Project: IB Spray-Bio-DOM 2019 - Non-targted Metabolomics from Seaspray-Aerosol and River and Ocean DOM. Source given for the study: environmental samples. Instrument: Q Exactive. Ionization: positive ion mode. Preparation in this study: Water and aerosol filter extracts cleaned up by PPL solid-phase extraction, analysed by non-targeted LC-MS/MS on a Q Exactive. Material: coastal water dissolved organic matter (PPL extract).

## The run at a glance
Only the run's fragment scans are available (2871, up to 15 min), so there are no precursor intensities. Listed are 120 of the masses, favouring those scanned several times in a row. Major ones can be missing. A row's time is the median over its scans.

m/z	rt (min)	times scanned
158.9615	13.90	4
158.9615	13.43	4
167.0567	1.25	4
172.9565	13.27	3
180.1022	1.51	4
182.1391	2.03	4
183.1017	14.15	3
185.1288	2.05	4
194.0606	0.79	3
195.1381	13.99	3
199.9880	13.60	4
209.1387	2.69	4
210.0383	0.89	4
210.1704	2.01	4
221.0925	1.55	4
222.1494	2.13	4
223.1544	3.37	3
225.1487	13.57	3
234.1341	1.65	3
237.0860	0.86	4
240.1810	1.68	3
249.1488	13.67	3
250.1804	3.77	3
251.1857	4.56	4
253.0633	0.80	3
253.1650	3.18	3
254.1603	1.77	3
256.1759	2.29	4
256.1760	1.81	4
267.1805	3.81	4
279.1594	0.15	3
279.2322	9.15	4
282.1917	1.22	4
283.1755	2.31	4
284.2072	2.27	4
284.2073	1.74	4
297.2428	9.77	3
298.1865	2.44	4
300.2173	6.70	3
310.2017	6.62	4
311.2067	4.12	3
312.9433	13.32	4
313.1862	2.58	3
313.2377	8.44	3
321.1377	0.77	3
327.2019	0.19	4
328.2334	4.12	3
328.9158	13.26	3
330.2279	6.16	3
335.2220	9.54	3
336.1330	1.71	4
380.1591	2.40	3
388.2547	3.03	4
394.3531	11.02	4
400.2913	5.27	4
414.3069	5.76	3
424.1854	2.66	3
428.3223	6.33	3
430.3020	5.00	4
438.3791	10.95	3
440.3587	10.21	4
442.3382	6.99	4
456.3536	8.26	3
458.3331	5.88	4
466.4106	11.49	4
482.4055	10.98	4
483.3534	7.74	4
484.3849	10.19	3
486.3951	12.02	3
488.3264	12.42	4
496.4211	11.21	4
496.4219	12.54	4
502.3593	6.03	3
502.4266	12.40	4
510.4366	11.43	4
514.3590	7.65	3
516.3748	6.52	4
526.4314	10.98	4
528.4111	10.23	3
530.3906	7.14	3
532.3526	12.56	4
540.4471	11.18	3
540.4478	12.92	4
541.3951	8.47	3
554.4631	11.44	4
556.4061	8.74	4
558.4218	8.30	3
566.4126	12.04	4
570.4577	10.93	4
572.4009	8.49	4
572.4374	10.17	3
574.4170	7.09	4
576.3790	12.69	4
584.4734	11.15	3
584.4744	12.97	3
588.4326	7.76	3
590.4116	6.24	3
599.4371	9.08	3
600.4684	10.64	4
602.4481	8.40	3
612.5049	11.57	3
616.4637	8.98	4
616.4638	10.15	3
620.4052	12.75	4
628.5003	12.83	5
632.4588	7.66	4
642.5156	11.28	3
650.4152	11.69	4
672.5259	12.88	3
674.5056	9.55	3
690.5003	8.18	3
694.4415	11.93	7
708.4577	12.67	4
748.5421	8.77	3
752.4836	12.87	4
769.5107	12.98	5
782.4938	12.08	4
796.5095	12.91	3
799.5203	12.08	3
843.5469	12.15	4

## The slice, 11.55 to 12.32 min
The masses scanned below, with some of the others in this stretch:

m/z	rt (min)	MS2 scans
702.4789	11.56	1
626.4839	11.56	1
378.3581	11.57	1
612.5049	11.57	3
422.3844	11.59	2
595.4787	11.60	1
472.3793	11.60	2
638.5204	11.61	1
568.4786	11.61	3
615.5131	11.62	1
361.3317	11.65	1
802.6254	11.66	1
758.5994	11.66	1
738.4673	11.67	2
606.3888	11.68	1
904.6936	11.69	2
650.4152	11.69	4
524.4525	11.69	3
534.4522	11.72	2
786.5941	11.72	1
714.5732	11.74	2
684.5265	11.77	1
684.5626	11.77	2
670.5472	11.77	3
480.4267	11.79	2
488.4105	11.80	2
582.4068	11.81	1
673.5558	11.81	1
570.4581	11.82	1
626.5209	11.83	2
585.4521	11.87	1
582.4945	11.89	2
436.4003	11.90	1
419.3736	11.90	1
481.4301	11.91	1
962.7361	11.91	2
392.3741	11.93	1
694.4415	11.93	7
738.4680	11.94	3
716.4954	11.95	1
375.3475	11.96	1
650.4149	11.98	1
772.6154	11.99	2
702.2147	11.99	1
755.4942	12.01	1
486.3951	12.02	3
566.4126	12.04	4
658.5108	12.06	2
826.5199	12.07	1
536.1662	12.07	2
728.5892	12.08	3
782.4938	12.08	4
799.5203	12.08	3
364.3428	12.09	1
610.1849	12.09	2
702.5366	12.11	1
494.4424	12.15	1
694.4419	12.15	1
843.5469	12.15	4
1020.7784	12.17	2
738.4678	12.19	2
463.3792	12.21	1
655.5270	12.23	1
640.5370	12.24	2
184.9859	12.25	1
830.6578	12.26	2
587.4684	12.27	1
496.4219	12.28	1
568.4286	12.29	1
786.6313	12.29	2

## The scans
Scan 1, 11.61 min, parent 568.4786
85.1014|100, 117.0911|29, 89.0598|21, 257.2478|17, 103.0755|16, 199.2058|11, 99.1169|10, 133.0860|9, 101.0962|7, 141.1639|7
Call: [M+NH4]+ of C30H62O8; a weak lead is CCCCCCCCCCCCOCC(C)OCC(C)OCC(C)OCC(C)OCCOCCOCCO or something close to it. Estimated probability 0.51. Likely class: Organooxygen compounds.

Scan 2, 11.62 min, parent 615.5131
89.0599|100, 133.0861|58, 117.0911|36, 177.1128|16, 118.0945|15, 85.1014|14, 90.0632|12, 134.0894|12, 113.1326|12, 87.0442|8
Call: By mass alone: 117.0911 C6H13O2+, 113.1326 C8H17+, 89.0599 C4H9O2+, 87.0442 C4H7O2+, 85.1014 C6H13+. Possible markers: 89.0599 (polyethylene glycol unit).

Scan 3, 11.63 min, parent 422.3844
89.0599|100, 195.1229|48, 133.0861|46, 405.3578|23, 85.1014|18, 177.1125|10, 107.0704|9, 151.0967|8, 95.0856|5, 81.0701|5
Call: Losses from the precursor: NH3 to 405.3578. [M+NH4]+ of C23H48O5; a weak lead is 2-[2-[2-(2-pentadecoxyethoxy)ethoxy]ethoxy]ethanol, CCCCCCCCCCCCCCCOCCOCCOCCOCCO or something close to it. Estimated probability 0.54. Likely class: Organooxygen compounds.

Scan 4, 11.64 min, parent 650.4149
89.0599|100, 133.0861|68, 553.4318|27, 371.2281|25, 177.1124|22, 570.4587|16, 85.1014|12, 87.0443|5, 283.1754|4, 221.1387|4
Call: Losses from the precursor: SO3 to 570.4587. [M+NH4]+ of C29H60O12S; a weak lead is CCCCCCCCCCCCCOCCOCCOCCOCCOCCOCCOCCOCCOS(=O)(=O)O or something close to it. Estimated probability 0.51. Likely class: Organic sulfuric acids and derivatives.
Chance of each structure for C29H60O12S [M+NH4]+: CCCCCCCCCCCCCOCCOCCOCCOCCOCCOCCOCCOCCOS(=O)(=O)O: 0.40; other: 0.60

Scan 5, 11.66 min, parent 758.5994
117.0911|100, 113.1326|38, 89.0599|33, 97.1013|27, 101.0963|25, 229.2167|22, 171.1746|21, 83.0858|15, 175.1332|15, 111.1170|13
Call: Ion C39H84NO12+, likely [M+NH4]+ of C39H80O12; structure open. Estimated probability 0.82. Likely class: Organooxygen compounds.
Chance of each structure for C39H80O12 [M+NH4]+: CCCCCCCCOCC(C)OCC(C)OCC(C)OCC(C)OCC(C)OCC(C)OCC(C)OCC(C)OCC(C)OCCOCCO (in silico): 0.12; other: 0.88

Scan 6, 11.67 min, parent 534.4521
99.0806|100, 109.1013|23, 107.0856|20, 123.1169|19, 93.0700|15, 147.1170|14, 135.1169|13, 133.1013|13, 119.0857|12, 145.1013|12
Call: Ion formula probably C33H60NO4+. Estimated probability 0.61.

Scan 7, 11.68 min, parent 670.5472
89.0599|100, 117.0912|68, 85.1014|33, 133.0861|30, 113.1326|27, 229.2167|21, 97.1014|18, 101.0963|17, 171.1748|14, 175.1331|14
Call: Ion formula probably C35H76NO10+. Estimated probability 0.69.
Chance of each structure for C35H72O10 [M+NH4]+: CCCCCCCCCCCCCOCC(C)OCC(C)OCC(C)OCC(C)OCCOCCOCCOCCOCCO: 0.09; CCCCCCCCCCCCCCOCC(C)OCC(C)OCC(C)OCCOCCOCCOCCOCCOCCO: 0.04; CCCCCCCCCCCCOCC(C)OCC(C)OCC(C)OCC(C)OCC(C)OCCOCCOCCOCCO: 0.03; other: 0.84

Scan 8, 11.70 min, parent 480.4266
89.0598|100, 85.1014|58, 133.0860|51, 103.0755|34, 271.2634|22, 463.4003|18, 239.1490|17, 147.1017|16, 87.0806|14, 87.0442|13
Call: Losses from the precursor: NH3 to 463.4003. [M+NH4]+ of C26H54O6; a weak lead is 2-[2-[2-[2-(2-hexadecoxyethoxy)ethoxy]ethoxy]ethoxy]ethanol, CCCCCCCCCCCCCCCCOCCOCCOCCOCCOCCO or something close to it. Estimated probability 0.52. Likely class: Organooxygen compounds.
Chance of each structure for C26H54O6 [M+NH4]+: 2-[2-[2-[2-(2-hexadecoxyethoxy)ethoxy]ethoxy]ethoxy]ethanol, CCCCCCCCCCCCCCCCOCCOCCOCCOCCOCCO: 0.34; other: 0.66

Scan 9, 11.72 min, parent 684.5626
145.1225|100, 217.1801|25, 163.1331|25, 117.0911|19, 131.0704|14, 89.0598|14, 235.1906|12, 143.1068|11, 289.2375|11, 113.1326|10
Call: Ion formula probably C36H78NO10+. Estimated probability 0.59.
Chance of each structure for C36H74O10 [M+NH4]+: OCCCCOCCCCOCCCCOCCCCOCCCCOCCCCOCCCCOCCCCOCCCCO: 0.11; other: 0.89

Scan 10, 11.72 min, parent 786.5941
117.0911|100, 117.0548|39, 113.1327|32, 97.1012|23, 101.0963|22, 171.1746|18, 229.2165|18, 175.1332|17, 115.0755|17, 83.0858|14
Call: Ion C40H84NO13+, likely [M+NH4]+ of C40H80O13; structure open. A better scan would help confirm this. Estimated probability 0.75.
Chance of each structure for C40H80O13 [M+NH4]+: CCCCCCCCCCCCCCCCCC(=O)OCCOCCOCCOCCOCCOCCOCCOCCOCCOCCOCCO: 0.47; other: 0.53

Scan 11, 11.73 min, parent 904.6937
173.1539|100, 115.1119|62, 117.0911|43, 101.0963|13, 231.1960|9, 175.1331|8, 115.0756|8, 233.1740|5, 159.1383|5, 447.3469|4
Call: Ion formula probably C46H98NO15+. Estimated probability 0.66. Likely class: Organooxygen compounds.
Chance of each structure for C46H94O15 [M+NH4]+: CCCCOCC(C)OCC(C)OCC(C)OCC(C)OCC(C)OCC(C)OCC(C)OCC(C)OCC(C)OCC(C)OCC(C)OCC(C)OCC(C)OCC(C)O: 0.43; CCCCOC(C)COC(C)COC(C)COC(C)COC(C)COC(C)COC(C)COC(C)COC(C)COC(C)COC(C)COC(C)COC(C)COC(C)CO: 0.09; other: 0.48

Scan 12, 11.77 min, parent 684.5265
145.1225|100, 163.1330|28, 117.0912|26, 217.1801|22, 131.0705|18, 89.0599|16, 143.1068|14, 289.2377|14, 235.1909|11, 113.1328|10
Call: By mass alone: 163.1330 C8H19O3+, 145.1225 C8H17O2+, 131.0705 C6H11O3+, 117.0912 C6H13O2+, 89.0599 C4H9O2+. Possible markers: 89.0599 (polyethylene glycol unit). Tentative formulas, best first: C35H74NO11+, score 0.34.

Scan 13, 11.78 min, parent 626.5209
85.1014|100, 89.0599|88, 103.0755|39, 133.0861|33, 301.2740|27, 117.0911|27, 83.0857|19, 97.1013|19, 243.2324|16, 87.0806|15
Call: Ion C33H72NO9+, likely [M+NH4]+ of C33H68O9; structure open. Estimated probability 0.98. Likely class: Organooxygen compounds.
Chance of each structure for C33H68O9 [M+NH4]+: CCCCCCCCCCCCOCC(C)OCC(C)OCC(C)OCC(C)OCC(C)OCCOCCOCCO: 0.14; other: 0.86

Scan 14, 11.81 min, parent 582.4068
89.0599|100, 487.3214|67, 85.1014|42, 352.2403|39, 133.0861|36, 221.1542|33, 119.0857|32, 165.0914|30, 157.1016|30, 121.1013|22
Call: By mass alone: 165.0914 C10H13O2+, 157.1016 C12H13+, 119.0857 C9H11+, 89.0599 C4H9O2+, 85.1014 C6H13+. Possible markers: 89.0599 (polyethylene glycol unit).

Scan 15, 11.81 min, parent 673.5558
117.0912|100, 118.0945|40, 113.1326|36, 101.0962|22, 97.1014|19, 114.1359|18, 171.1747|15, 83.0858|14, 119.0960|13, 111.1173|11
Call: By mass alone: 171.1747 C11H23O+, 117.0912 C6H13O2+, 113.1326 C8H17+, 101.0962 C6H13O+, 97.1014 C7H13+.

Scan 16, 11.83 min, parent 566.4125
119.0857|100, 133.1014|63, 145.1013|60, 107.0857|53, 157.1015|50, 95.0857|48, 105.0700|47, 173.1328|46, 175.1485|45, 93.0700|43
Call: By mass alone: 157.1015 C12H13+, 145.1013 C11H13+, 119.0857 C9H11+, 107.0857 C8H11+, 95.0857 C7H11+. Tentative formulas, best first: C36H57NO2P+, score 0.11.

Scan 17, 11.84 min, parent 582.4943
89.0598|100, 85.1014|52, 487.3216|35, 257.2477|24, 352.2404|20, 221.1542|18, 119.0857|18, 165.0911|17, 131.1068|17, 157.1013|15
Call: [M+NH4]+ of C31H64O8; a weak lead is CCCCCCCCCCCCCCOCC(C)OCC(C)OCC(C)OCCOCCOCCOCCO or something close to it. Estimated probability 0.50.

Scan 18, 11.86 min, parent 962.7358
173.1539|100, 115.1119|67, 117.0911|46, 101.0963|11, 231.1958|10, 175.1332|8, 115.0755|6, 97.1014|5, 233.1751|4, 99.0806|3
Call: Ion formula probably C49H104NO16+. Estimated probability 0.50.
Chance of each structure for C49H100O16 [M+NH4]+: CCCCOCC(C)OCC(C)OCC(C)OCC(C)OCC(C)OCC(C)OCC(C)OCC(C)OCC(C)OCC(C)OCC(C)OCC(C)OCC(C)OCC(C)OCC(C)O (in silico): 0.13; other: 0.87

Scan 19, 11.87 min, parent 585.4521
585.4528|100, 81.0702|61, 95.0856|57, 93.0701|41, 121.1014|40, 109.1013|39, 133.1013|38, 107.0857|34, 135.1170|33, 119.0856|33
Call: Ion formula probably C37H61O5+.

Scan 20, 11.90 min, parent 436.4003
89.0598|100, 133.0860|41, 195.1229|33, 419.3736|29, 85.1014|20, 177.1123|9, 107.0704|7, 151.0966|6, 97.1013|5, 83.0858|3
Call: Losses from the precursor: NH3 to 419.3736. Likely 2-[2-[2-(2-hexadecoxyethoxy)ethoxy]ethoxy]ethanol, CCCCCCCCCCCCCCCCOCCOCCOCCOCCO or a close isomer (C24H50O5, [M+NH4]+). Estimated probability 0.73. Likely class: Organooxygen compounds.

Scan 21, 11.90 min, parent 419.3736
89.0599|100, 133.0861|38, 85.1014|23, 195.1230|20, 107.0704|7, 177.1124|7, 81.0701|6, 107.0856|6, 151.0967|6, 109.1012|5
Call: Comes out with scan 20, and the two masses fit one molecule, C24H50O5, as [M+NH4]+ there and [M+H]+ here. Likely 2-[2-[2-(2-hexadecoxyethoxy)ethoxy]ethoxy]ethanol, CCCCCCCCCCCCCCCCOCCOCCOCCOCCO or a close isomer (C24H50O5, [M+H]+). Estimated probability 0.73. Likely class: Organooxygen compounds.

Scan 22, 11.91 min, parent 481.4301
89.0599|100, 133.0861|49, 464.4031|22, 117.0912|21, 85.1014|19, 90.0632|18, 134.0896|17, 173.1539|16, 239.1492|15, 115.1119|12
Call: Losses from the precursor: NH3 to 464.4031. By mass alone: 173.1539 C10H21O2+, 117.0912 C6H13O2+, 115.1119 C7H15O+, 89.0599 C4H9O2+, 85.1014 C6H13+. Possible markers: 89.0599 (polyethylene glycol unit).

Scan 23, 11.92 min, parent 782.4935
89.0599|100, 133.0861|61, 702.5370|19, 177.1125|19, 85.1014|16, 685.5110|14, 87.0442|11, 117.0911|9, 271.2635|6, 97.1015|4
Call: Losses from the precursor: SO3 to 702.5370. [M+NH4]+ of C35H72O15S; a weak lead is CCCCCCCCCCCCCOCCOCCOCCOCCOCCOCCOCCOCCOCCOCCOCCOS(=O)(=O)O or something close to it. Estimated probability 0.52.

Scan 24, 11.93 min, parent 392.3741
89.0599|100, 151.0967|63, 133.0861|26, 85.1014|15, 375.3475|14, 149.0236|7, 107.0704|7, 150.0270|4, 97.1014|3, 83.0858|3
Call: Losses from the precursor: NH3 to 375.3475. Likely 2-[2-(2-hexadecoxyethoxy)ethoxy]ethanol, CCCCCCCCCCCCCCCCOCCOCCOCCO or a close isomer (C22H46O4, [M+NH4]+). Estimated probability 0.71. Likely class: Organooxygen compounds.

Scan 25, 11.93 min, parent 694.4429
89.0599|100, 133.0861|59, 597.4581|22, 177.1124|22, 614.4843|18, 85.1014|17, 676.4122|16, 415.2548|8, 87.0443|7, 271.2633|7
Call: [M+NH4]+ of C31H64O13S; a weak lead is CCCCCCCCCCCCCOCCOCCOCCOCCOCCOCCOCCOCCOCCOS(=O)(=O)O or something close to it. Estimated probability 0.51.
Chance of each structure for C31H64O13S [M+NH4]+: CCCCCCCCCCCCCOCCOCCOCCOCCOCCOCCOCCOCCOCCOS(=O)(=O)O: 0.35; other: 0.65

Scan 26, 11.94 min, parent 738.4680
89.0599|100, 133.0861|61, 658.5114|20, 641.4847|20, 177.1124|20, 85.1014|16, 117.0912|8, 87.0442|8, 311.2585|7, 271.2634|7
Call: Losses from the precursor: SO3 to 658.5114. [M+NH4]+ of C33H68O14S; a weak lead is CCCCCCCCCCCCCOCCOCCOCCOCCOCCOCCOCCOCCOCCOCCOS(=O)(=O)O or something close to it. Estimated probability 0.51.
Chance of each structure for C33H68O14S [M+NH4]+: CCCCCCCCCCCCCOCCOCCOCCOCCOCCOCCOCCOCCOCCOCCOS(=O)(=O)O: 0.34; other: 0.66

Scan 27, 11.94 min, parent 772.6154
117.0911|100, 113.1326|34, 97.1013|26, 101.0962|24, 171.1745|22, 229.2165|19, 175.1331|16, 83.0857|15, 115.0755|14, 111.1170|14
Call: Ion C40H86NO12+, likely [M+NH4]+ of C40H82O12; structure open. Estimated probability 0.79. Likely class: Organooxygen compounds.

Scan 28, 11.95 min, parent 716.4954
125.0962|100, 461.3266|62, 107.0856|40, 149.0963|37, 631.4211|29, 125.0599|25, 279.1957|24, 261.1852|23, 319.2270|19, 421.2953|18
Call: [M+NH4]+ of C38H66O11; a weak lead is CCC1(C2OC(C3OC(CO)(OC)C(C)CC3C)CC2C)CCC(C2(C)CCC3(CC(O)C(C)C(C(C)C(OC)C(C)C(=O)OC)O3)O2)O1 or something close to it. Estimated probability 0.52. Likely class: Fatty Acyls.
Chance of each structure for C38H66O11 [M+NH4]+: CCC1(C2OC(C3OC(CO)(OC)C(C)CC3C)CC2C)CCC(C2(C)CCC3(CC(O)C(C)C(C(C)C(OC)C(C)C(=O)OC)O3)O2)O1: 0.12; CCOC(=O)C(C)C(OC)C(C)C1OC2(CCC(C)(C3CCC(CC)(C4OC(C5OC(O)(CO)C(C)CC5C)CC4C)O3)O2)CC(O)C1C (in silico): 0.03; other: 0.85

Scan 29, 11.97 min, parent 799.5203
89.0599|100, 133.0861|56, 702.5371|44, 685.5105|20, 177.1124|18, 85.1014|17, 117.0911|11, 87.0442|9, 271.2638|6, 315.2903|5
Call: By mass alone: 117.0911 C6H13O2+, 89.0599 C4H9O2+, 87.0442 C4H7O2+, 85.1014 C6H13+. Possible markers: 89.0599 (polyethylene glycol unit).

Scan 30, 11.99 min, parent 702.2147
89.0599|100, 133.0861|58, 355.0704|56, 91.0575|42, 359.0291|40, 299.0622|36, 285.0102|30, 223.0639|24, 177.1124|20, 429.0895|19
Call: Likely siloxane background ion. A better scan would help confirm this. Estimated probability 0.93.

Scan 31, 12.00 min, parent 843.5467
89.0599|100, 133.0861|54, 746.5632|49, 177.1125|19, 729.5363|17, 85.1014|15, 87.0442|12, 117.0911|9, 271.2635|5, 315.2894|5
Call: Ion formula probably C37H83N2O16S+. This ion alone may not settle the call. Estimated probability 0.76.

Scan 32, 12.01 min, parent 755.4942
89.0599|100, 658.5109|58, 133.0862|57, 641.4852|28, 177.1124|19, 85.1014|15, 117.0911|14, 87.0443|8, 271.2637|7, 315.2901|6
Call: Ion formula probably C33H75N2O14S+. This ion alone may not settle the call. Estimated probability 0.74.

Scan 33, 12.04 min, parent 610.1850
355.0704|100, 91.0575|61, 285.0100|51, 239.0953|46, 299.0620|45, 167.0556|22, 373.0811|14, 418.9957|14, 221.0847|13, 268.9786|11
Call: Likely siloxane background ion. Estimated probability 0.95.

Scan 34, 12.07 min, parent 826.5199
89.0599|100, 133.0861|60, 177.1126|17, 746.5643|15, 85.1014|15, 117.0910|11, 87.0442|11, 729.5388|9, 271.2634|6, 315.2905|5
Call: Losses from the precursor: SO3 to 746.5643. [M+NH4]+ of C37H76O16S; a weak lead is CCCCCCCCCCCCCOCCOCCOCCOCCOCCOCCOCCOCCOCCOCCOCCOCCOS(=O)(=O)O or something close to it. Estimated probability 0.53.

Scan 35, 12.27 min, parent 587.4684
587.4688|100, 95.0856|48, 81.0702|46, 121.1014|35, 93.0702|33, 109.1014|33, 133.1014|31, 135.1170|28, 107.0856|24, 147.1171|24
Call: Ion formula probably C37H63O5+. Estimated probability 0.88. Likely class: Glycerolipids.

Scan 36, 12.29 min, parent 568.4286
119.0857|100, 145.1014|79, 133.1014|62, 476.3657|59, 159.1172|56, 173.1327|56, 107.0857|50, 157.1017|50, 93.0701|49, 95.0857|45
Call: By mass alone: 173.1327 C13H17+, 159.1172 C12H15+, 145.1014 C11H13+, 119.0857 C9H11+, 107.0857 C8H11+. Tentative formulas, best first: C36H59NO2P+, score 0.17.

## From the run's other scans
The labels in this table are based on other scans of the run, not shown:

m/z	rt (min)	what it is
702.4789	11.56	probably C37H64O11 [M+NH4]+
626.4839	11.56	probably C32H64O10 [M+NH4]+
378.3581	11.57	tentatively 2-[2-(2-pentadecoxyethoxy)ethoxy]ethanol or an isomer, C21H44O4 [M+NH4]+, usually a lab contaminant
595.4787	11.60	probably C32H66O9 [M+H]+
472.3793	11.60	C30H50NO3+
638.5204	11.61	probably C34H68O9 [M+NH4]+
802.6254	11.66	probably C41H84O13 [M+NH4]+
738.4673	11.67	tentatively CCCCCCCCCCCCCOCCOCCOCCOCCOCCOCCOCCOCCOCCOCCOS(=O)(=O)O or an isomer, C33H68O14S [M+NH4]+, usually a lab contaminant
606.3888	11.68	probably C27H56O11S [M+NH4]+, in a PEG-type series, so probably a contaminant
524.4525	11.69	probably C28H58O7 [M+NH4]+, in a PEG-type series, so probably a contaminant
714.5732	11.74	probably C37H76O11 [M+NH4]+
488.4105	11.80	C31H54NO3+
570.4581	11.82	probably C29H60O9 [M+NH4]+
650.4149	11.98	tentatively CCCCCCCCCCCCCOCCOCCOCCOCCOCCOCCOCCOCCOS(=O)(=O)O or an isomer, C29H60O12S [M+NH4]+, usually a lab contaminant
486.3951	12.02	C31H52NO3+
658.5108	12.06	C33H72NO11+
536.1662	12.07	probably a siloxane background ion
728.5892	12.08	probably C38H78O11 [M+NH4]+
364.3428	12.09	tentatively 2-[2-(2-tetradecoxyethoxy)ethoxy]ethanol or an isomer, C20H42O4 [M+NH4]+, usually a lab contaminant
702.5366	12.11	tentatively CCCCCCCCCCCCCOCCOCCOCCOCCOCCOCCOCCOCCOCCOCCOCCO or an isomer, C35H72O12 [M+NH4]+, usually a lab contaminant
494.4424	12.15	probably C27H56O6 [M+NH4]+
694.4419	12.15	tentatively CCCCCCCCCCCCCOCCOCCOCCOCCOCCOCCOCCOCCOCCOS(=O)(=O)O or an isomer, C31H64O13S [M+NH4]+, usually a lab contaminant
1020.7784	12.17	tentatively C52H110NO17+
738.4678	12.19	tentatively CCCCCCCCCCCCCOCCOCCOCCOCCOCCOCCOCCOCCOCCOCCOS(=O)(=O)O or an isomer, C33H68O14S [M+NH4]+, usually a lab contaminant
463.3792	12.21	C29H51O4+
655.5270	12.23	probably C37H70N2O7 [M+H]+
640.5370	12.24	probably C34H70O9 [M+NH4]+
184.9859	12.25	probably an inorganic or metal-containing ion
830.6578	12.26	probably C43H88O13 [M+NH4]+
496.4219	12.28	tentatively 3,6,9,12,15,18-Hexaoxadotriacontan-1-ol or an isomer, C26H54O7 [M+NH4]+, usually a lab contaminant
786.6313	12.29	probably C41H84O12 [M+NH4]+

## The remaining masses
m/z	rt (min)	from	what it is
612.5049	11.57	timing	probably [M+NH4]+ of the molecule that gives 595.4787 (C32H66O9)
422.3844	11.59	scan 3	tentatively 2-[2-[2-(2-pentadecoxyethoxy)ethoxy]ethoxy]ethanol or an isomer, C23H48O5 [M+NH4]+, usually a lab contaminant
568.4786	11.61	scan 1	tentatively CCCCCCCCCCCCOCC(C)OCC(C)OCC(C)OCC(C)OCCOCCOCCO or an isomer, C30H62O8 [M+NH4]+, usually a lab contaminant
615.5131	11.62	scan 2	unlabelled
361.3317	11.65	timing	probably [M+H]+ of the molecule that gives 378.3581 (tentatively 2-[2-(2-pentadecoxyethoxy)ethoxy]ethanol or an isomer), usually a lab contaminant
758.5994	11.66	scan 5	probably C39H80O12 [M+NH4]+
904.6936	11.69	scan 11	tentatively C46H98NO15+
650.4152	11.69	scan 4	tentatively CCCCCCCCCCCCCOCCOCCOCCOCCOCCOCCOCCOCCOS(=O)(=O)O or an isomer, C29H60O12S [M+NH4]+, usually a lab contaminant
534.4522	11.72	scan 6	tentatively C33H60NO4+
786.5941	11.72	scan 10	probably C40H80O13 [M+NH4]+
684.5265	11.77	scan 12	unlabelled
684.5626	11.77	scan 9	tentatively C36H78NO10+
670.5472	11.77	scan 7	tentatively C35H76NO10+
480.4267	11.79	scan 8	tentatively 2-[2-[2-[2-(2-hexadecoxyethoxy)ethoxy]ethoxy]ethoxy]ethanol or an isomer, C26H54O6 [M+NH4]+, usually a lab contaminant
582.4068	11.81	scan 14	unlabelled
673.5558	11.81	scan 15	unlabelled
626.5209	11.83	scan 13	probably C33H68O9 [M+NH4]+
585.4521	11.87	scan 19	tentatively C37H61O5+
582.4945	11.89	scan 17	tentatively CCCCCCCCCCCCCCOCC(C)OCC(C)OCC(C)OCCOCCOCCOCCO or an isomer, C31H64O8 [M+NH4]+, usually a lab contaminant
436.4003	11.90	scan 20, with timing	probably [M+NH4]+ of the molecule that gives 419.3736 (C24H50O5), usually a lab contaminant
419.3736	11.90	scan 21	likely 2-[2-[2-(2-hexadecoxyethoxy)ethoxy]ethoxy]ethanol or an isomer, C24H50O5 [M+H]+, usually a lab contaminant
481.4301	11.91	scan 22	unlabelled
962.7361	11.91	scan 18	tentatively C49H104NO16+
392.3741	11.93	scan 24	likely 2-[2-(2-hexadecoxyethoxy)ethoxy]ethanol or an isomer, C22H46O4 [M+NH4]+, usually a lab contaminant
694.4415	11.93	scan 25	tentatively CCCCCCCCCCCCCOCCOCCOCCOCCOCCOCCOCCOCCOCCOS(=O)(=O)O or an isomer, C31H64O13S [M+NH4]+, usually a lab contaminant
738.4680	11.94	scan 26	tentatively CCCCCCCCCCCCCOCCOCCOCCOCCOCCOCCOCCOCCOCCOCCOS(=O)(=O)O or an isomer, C33H68O14S [M+NH4]+, usually a lab contaminant
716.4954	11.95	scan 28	tentatively CCC1(C2OC(C3OC(CO)(OC)C(C)CC3C)CC2C)CCC(C2(C)CCC3(CC(O)C(C)C(C(C)C(OC)C(C)C(=O)OC)O3)O2)O1 or an isomer, C38H66O11 [M+NH4]+
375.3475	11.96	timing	probably [M+H]+ of the molecule that gives 392.3741 (likely 2-[2-(2-hexadecoxyethoxy)ethoxy]ethanol or an isomer), usually a lab contaminant
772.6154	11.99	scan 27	probably C40H82O12 [M+NH4]+
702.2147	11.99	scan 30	probably a siloxane background ion
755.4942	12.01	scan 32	tentatively C33H75N2O14S+
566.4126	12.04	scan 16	unlabelled
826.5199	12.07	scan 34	tentatively CCCCCCCCCCCCCOCCOCCOCCOCCOCCOCCOCCOCCOCCOCCOCCOCCOS(=O)(=O)O or an isomer, C37H76O16S [M+NH4]+, usually a lab contaminant
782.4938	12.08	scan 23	tentatively CCCCCCCCCCCCCOCCOCCOCCOCCOCCOCCOCCOCCOCCOCCOCCOS(=O)(=O)O or an isomer, C35H72O15S [M+NH4]+, usually a lab contaminant
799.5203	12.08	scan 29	unlabelled
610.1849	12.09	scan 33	probably a siloxane background ion
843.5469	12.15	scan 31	tentatively C37H83N2O16S+
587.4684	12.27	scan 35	tentatively C37H63O5+
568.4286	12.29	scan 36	unlabelled

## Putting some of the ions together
- At 11.57 min, 2 masses probably come from one molecule, tentatively 2-[2-(2-pentadecoxyethoxy)ethoxy]ethanol or an isomer (C21H44O4), usually a lab contaminant: 378.3581 [M+NH4]+ and 361.3317 [M+H]+.
- At 11.60 min, 2 masses probably come from one molecule, C32H66O9: 595.4787 [M+H]+ and 612.5049 [M+NH4]+.
- At 11.90 min, 2 masses probably come from one molecule, likely 2-[2-[2-(2-hexadecoxyethoxy)ethoxy]ethoxy]ethanol or an isomer (C24H50O5), usually a lab contaminant: 419.3736 [M+H]+ and 436.4003 [M+NH4]+.
- At 11.93 min, 2 masses probably come from one molecule, likely 2-[2-(2-hexadecoxyethoxy)ethoxy]ethanol or an isomer (C22H46O4), usually a lab contaminant: 392.3741 [M+NH4]+ and 375.3475 [M+H]+.